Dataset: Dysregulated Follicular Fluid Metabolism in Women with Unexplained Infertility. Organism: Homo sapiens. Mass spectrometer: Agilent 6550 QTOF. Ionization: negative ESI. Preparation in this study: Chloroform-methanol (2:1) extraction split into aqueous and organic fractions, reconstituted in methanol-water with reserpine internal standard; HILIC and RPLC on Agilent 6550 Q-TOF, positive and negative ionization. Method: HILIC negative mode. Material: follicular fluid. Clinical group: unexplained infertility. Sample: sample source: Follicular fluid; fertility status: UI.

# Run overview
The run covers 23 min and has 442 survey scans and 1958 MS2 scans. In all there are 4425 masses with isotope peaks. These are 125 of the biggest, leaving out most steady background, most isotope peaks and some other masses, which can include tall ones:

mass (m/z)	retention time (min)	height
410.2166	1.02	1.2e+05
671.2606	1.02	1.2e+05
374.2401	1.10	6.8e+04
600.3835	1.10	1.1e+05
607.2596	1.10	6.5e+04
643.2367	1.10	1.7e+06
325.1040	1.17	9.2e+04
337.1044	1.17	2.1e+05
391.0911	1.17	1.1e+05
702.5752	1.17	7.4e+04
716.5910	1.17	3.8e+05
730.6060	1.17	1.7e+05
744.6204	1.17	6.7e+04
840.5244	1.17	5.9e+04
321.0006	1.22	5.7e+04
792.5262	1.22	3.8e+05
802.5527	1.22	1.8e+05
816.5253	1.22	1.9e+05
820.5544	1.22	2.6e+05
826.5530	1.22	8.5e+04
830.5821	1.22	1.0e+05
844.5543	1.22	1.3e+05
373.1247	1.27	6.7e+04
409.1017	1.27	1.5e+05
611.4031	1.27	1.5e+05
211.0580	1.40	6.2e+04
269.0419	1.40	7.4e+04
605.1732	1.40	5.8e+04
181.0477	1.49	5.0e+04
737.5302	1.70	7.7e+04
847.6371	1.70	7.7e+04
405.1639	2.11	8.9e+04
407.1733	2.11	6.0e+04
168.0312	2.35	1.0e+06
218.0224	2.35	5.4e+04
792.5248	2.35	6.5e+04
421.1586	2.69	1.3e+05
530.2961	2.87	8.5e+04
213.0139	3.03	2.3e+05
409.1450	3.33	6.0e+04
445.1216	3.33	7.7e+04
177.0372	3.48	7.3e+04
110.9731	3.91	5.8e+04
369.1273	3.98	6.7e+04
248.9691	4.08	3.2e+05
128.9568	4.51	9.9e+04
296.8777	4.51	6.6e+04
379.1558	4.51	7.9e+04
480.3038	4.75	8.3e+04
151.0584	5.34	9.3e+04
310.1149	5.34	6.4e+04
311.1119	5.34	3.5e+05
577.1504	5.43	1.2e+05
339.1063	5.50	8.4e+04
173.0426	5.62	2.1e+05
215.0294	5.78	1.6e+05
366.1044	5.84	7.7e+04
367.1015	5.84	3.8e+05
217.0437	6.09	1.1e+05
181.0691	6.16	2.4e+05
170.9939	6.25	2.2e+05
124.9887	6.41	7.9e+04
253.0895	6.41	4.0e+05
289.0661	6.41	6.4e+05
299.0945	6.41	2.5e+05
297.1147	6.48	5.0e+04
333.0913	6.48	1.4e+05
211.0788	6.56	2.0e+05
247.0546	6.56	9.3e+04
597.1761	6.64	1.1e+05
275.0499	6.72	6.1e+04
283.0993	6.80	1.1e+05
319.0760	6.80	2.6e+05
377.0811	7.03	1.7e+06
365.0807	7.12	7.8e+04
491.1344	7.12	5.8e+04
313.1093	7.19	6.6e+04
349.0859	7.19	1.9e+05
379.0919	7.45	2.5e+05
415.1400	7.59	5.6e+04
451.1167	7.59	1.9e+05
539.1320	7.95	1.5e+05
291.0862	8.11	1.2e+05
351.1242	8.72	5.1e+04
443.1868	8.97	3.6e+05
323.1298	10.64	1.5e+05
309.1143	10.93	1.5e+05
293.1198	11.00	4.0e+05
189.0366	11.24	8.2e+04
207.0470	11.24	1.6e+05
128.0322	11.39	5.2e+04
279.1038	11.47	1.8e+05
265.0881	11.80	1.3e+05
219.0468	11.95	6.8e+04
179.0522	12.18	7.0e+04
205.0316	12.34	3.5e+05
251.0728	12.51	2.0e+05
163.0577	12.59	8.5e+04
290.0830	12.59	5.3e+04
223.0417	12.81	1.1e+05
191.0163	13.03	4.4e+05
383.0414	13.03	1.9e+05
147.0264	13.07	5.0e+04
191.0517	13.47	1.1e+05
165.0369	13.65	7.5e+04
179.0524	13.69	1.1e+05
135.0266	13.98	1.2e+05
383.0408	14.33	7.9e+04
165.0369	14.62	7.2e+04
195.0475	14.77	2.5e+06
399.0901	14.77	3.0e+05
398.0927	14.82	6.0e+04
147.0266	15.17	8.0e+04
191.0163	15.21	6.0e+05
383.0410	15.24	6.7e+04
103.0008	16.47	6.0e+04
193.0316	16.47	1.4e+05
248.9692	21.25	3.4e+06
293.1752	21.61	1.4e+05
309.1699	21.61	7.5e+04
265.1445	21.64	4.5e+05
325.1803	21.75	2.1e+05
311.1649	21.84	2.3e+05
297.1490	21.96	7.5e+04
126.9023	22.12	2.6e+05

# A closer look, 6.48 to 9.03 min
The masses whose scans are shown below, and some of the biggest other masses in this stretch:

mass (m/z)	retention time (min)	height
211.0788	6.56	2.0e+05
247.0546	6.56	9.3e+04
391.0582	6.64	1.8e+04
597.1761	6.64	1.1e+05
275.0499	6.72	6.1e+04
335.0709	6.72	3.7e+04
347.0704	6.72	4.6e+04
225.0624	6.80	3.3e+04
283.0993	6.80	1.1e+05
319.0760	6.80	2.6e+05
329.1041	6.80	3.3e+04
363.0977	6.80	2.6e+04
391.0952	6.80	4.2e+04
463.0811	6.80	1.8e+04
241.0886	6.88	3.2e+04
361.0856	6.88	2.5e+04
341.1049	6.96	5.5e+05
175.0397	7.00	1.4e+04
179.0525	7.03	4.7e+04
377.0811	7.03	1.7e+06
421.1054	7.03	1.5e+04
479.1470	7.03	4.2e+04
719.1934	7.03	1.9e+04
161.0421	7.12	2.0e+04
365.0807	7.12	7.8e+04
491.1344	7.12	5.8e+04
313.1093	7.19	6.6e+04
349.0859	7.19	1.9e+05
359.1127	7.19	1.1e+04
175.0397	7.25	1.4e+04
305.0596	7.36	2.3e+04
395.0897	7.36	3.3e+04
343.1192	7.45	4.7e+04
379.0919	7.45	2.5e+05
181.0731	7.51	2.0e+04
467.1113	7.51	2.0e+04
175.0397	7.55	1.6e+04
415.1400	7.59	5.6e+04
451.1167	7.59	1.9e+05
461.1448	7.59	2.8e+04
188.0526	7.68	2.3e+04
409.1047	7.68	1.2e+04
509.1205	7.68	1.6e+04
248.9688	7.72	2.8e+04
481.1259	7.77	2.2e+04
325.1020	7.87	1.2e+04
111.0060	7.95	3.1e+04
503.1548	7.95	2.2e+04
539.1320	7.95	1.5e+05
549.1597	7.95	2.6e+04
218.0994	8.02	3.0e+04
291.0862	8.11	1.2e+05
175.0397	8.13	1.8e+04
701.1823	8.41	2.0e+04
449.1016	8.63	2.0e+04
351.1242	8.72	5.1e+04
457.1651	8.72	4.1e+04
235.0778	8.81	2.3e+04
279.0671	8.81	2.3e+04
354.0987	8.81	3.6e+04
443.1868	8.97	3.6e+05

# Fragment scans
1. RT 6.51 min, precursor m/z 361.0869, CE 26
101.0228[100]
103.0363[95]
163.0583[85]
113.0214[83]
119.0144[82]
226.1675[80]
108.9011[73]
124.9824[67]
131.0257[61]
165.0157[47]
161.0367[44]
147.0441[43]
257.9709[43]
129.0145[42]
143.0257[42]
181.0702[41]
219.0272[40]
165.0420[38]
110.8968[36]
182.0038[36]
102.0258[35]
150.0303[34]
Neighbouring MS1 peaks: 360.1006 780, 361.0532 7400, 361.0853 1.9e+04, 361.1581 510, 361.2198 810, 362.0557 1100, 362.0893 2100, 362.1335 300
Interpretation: Fragments with one fitting formula: 101.0228 C4H5O3-. Formula: undetermined. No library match.

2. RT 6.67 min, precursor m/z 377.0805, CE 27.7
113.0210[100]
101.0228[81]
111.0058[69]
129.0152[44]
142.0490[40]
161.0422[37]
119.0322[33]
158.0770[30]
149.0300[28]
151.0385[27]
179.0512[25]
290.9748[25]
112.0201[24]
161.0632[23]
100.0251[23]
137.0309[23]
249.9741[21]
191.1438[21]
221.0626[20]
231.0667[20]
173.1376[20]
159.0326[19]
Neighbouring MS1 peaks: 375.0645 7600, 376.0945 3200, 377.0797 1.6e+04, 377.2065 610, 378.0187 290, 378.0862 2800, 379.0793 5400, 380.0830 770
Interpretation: Fragments with one fitting formula: 142.0490 C6H8NO3-, 101.0228 C4H5O3-. Formula: undetermined. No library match.

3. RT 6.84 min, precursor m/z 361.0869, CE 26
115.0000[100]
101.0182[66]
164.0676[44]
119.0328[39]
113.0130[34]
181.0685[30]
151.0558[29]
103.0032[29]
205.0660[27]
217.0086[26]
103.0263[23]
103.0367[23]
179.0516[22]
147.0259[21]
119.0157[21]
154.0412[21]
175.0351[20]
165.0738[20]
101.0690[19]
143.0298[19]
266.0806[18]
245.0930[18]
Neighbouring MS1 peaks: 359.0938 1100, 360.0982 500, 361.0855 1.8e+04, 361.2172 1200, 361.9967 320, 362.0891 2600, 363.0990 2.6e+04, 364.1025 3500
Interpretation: Fragments with one fitting formula: 103.0032 C3H3O4-. Formula: undetermined. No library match.

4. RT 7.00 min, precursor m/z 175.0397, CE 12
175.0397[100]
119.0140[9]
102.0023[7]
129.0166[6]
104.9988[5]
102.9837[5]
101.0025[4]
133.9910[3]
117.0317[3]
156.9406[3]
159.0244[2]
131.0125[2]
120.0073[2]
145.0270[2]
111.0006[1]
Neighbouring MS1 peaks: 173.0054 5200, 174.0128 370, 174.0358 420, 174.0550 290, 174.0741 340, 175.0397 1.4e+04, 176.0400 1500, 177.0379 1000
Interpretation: Best ion formula, uncertain: C10H7O3-. This scan alone may not settle the call.

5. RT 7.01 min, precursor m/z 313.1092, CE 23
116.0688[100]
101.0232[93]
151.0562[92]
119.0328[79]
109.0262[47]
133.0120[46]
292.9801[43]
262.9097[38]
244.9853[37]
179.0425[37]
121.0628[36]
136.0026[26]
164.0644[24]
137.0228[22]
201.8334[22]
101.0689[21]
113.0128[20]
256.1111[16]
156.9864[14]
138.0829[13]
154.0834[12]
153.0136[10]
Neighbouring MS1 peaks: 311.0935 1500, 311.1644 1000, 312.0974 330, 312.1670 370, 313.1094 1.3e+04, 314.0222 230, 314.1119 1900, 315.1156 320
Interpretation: Mass differences fit C6H10O5 to 151.0562. Fragments with one fitting formula: 101.0232 C4H5O3-. Formula: undetermined. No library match.

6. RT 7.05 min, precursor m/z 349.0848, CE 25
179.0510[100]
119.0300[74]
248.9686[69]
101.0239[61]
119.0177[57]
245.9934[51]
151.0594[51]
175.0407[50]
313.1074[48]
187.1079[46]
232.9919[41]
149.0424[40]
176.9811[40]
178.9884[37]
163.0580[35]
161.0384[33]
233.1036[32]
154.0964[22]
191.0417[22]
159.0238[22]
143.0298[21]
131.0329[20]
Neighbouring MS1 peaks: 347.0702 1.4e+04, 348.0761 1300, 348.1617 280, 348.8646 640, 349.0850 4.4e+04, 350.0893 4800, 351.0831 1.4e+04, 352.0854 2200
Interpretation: Mass differences fit HCl to 313.1074. Fragments with one fitting formula: 101.0239 C4H5O3-. Formula: undetermined. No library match.

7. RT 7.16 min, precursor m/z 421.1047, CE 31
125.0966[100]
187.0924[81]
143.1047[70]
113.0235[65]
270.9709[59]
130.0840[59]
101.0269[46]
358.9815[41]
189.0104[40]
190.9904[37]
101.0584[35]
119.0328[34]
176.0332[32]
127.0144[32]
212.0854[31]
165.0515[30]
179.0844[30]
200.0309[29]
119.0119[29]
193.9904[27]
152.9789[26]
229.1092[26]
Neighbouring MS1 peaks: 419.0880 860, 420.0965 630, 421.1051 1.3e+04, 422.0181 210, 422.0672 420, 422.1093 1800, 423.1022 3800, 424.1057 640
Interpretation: Fragments with one fitting formula: 125.0966 C8H13O-, 113.0235 C5H5O3-. Commonly read as 113.0235 (hexuronic acid or hexose fragment), though other structures fit. Formula: undetermined. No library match.

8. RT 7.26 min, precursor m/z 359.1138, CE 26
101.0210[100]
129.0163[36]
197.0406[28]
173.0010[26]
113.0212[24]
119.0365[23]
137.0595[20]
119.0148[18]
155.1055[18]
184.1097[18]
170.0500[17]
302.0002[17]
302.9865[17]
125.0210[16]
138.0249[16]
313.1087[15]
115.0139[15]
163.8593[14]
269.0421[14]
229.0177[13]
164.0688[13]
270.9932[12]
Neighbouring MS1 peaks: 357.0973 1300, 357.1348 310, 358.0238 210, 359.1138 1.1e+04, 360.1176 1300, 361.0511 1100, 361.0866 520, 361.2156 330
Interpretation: Mass differences fit CH2O2 to 313.1087. Formula: undetermined. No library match.

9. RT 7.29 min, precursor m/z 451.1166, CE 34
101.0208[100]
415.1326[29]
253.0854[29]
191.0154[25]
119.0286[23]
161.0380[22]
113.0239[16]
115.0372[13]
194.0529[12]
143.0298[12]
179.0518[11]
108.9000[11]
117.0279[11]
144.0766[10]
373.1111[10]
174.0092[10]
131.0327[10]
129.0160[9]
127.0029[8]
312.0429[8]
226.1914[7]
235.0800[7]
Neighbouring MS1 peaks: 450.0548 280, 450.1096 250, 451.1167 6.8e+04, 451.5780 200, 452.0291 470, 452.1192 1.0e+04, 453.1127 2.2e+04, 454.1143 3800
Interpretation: Fragments with one fitting formula: 127.0029 C5H3O4-, 113.0239 C5H5O3-. Commonly read as 113.0239 (hexuronic acid or hexose fragment), though other structures fit. Formula: undetermined. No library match.

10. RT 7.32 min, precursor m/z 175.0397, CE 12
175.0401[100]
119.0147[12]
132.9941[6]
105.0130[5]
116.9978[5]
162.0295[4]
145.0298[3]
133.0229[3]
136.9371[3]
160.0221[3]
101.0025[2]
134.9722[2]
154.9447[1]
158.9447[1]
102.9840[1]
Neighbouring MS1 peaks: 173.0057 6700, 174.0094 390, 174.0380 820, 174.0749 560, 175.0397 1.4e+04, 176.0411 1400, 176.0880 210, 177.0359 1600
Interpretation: Best ion formula, uncertain: C10H7O3-. This scan alone may not settle the call.

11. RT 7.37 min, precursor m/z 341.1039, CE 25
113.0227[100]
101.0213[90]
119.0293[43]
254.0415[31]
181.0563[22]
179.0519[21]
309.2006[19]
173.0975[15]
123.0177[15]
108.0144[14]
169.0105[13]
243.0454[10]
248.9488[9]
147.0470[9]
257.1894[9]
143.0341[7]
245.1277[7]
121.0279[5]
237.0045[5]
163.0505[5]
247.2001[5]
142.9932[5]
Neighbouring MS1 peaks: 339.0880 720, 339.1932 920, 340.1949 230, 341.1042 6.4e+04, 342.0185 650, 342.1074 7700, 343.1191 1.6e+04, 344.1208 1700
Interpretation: Mass differences fit C6H10O5 to 179.0519. Fragments with one fitting formula: 113.0227 C5H5O3-. Commonly read as 113.0227 (hexuronic acid or hexose fragment), though other structures fit. Formula: undetermined. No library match.

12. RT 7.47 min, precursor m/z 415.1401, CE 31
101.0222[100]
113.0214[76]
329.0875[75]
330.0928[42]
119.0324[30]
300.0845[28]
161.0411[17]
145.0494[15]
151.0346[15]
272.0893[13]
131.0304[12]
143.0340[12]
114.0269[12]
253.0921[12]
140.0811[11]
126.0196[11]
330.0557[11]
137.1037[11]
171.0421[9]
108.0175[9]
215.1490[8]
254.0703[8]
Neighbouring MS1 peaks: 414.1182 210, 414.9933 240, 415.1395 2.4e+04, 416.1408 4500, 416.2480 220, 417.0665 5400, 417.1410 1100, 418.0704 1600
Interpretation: Fragments with one fitting formula: 140.0811 C6H10N3O-, 126.0196 C5H4NO3-. Formula: undetermined. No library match.

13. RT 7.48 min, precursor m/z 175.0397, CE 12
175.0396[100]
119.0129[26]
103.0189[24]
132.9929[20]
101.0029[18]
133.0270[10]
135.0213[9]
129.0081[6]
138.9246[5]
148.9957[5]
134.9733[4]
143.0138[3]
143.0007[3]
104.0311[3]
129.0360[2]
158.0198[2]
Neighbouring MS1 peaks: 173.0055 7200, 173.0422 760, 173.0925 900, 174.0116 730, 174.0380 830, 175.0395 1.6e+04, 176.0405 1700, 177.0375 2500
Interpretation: Best ion formula, uncertain: C10H7O3-. This scan alone may not settle the call.

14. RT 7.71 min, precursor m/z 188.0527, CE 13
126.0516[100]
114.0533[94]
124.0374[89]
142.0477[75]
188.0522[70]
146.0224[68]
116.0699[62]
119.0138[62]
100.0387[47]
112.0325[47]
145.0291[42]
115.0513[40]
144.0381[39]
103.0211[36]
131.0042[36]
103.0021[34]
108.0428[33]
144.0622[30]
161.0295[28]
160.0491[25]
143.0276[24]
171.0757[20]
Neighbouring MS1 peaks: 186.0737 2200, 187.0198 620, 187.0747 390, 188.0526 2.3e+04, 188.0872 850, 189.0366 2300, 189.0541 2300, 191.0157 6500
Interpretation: Mass differences fit CO2 to 144.0622, CH2O2 to 142.0477, CH2O2 + H2O to 124.0374, C2H2O3 to 114.0533. Fragments with one fitting formula: 116.0699 C5H10NO2-. Formula: undetermined. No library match.

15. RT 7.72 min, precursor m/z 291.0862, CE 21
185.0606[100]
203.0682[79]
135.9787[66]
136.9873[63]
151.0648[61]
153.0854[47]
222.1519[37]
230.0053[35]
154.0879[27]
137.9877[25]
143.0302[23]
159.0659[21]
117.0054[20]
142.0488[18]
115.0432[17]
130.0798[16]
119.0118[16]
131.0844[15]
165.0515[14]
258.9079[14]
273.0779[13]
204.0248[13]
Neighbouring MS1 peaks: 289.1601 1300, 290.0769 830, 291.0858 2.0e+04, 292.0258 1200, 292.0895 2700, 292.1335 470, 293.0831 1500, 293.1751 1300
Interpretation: Best ion formula, uncertain: C15H15O6-. Much of the strong signal is not assigned to this ion.

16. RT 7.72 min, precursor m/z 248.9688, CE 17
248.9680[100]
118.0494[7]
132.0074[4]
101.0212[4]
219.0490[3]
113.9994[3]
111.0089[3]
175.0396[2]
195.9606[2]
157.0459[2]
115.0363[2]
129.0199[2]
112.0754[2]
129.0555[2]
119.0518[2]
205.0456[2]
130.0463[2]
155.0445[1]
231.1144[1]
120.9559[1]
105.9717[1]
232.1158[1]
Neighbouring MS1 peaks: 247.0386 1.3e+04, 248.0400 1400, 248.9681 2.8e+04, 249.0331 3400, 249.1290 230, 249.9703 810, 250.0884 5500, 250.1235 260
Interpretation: Formula: undetermined. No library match.

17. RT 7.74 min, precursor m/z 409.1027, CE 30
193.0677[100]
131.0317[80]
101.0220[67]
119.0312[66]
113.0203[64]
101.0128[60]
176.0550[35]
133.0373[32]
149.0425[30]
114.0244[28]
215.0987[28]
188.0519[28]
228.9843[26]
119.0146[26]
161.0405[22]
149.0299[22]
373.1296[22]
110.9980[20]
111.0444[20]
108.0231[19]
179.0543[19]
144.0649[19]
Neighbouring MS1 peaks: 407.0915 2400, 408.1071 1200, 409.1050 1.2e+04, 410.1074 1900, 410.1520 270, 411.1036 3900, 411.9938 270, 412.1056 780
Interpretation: Fragments with one fitting formula: 144.0649 C6H10NO3-, 111.0444 C6H7O2-. Formula: undetermined. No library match.

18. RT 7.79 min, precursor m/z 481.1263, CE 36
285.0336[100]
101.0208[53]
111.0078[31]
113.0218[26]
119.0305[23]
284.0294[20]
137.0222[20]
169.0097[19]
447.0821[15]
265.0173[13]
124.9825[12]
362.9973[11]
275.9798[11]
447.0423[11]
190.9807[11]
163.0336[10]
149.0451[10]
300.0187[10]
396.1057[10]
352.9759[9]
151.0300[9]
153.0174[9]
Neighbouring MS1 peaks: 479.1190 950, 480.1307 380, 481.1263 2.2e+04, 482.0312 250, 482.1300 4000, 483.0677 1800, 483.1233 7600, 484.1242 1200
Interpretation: Fragments with one fitting formula: 111.0078 C5H3O3-. Formula: undetermined. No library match.

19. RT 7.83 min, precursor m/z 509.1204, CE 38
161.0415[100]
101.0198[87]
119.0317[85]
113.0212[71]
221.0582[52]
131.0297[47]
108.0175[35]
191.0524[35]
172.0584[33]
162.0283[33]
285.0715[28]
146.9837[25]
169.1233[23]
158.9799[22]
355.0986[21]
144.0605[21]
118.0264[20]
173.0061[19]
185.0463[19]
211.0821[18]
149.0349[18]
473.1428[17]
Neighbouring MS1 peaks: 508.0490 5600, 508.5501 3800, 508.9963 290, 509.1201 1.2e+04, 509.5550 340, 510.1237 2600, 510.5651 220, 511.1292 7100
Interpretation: Mass differences fit HCl to 473.1428. Formula: undetermined. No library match.

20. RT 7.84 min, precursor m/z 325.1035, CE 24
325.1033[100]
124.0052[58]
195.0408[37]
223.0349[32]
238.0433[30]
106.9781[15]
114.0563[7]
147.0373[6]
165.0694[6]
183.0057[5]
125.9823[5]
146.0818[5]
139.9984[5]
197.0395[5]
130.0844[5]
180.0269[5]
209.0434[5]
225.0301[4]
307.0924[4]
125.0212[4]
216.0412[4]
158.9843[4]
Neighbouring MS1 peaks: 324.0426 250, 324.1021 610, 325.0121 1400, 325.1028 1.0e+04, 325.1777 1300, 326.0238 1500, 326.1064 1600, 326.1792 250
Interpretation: Fragments with one fitting formula: 146.0818 C6H12NO3-. Formula: undetermined. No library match.

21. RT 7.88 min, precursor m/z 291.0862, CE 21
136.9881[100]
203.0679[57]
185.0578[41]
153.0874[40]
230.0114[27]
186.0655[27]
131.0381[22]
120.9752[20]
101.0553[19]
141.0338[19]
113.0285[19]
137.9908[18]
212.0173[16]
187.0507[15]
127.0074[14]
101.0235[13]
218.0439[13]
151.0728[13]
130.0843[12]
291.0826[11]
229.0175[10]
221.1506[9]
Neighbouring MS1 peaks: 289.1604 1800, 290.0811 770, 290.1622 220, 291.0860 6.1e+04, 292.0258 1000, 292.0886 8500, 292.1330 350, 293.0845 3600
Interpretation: Fragments with one fitting formula: 101.0235 C4H5O3-. Formula: undetermined. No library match.

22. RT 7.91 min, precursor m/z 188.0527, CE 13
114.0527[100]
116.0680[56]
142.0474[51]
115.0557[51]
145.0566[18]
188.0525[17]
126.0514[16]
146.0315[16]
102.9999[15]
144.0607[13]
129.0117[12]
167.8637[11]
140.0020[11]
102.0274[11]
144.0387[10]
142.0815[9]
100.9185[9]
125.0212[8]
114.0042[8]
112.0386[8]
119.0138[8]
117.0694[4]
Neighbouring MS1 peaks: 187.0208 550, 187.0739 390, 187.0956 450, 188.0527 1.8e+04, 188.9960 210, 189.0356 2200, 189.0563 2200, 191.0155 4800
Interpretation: Mass differences fit CH2O2 to 142.0474, C2H2O3 to 114.0527. Fragments with one fitting formula: 112.0386 C5H6NO2-. Formula: undetermined. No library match.

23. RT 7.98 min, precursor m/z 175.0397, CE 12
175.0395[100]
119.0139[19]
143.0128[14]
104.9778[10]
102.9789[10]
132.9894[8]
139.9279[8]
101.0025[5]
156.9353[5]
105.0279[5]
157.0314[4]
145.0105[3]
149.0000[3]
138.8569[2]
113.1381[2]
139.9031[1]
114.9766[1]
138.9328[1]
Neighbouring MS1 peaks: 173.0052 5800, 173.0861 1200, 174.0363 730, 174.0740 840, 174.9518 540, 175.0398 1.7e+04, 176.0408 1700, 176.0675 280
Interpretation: Best ion formula, uncertain: C10H7O3-. This scan alone may not settle the call.

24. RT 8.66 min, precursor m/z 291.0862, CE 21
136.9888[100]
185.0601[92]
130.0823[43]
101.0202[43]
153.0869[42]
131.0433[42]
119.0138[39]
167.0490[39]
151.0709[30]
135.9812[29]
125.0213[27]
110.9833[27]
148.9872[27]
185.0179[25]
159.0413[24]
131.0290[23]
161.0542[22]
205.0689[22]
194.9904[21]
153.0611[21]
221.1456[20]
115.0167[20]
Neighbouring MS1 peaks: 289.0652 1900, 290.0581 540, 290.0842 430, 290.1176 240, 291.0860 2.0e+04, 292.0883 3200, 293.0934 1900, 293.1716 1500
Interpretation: Best ion formula, uncertain: C15H15O6-. Much of the strong signal is not assigned to this ion.

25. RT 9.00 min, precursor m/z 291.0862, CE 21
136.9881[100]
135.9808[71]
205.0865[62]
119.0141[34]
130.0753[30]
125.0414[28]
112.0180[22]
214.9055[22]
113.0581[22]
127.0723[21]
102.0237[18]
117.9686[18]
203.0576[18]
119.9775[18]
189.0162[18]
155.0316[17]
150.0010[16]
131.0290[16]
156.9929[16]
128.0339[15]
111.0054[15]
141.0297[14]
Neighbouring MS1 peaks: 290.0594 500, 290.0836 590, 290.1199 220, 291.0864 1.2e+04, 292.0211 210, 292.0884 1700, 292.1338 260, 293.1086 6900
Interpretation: Mass differences fit C3H2O3 to 205.0865. Fragments with one fitting formula: 128.0339 C5H6NO3-. Formula: undetermined. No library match.

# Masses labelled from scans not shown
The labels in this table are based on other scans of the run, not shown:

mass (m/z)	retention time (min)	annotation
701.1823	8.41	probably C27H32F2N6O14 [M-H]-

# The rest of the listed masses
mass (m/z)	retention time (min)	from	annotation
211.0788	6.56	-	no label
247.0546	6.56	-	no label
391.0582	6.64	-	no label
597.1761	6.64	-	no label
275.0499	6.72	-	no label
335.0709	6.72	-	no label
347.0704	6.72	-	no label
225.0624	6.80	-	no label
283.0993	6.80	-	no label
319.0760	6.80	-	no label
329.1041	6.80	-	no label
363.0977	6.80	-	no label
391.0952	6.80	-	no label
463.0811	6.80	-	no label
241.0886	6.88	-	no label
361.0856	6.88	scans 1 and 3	no label
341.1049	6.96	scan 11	no label
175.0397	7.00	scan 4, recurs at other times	tentatively C10H7O3- (perhaps background, or a peak's tail)
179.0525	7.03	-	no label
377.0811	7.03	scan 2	no label
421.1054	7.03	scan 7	no label
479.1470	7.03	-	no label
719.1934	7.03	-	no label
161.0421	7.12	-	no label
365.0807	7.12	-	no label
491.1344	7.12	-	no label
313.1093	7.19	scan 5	no label
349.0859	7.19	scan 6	no label
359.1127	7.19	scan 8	no label
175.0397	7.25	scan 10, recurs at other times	tentatively C10H7O3- (perhaps background, or a peak's tail)
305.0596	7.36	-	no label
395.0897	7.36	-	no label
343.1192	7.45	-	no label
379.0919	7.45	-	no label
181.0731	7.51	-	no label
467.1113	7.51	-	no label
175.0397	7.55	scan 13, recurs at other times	tentatively C10H7O3- (perhaps background, or a peak's tail)
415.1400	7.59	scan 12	no label
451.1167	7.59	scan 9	no label
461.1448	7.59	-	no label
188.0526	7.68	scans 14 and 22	no label
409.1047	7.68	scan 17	no label
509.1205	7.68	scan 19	no label
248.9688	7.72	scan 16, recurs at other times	no label (perhaps background, or a peak's tail)
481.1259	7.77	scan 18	no label
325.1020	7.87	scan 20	no label
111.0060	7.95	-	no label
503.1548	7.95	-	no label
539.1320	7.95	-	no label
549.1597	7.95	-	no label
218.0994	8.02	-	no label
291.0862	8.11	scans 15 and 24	tentatively C15H15O6- (the spectrum may be mixed)
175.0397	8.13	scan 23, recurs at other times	tentatively C10H7O3- (perhaps background, or a peak's tail)
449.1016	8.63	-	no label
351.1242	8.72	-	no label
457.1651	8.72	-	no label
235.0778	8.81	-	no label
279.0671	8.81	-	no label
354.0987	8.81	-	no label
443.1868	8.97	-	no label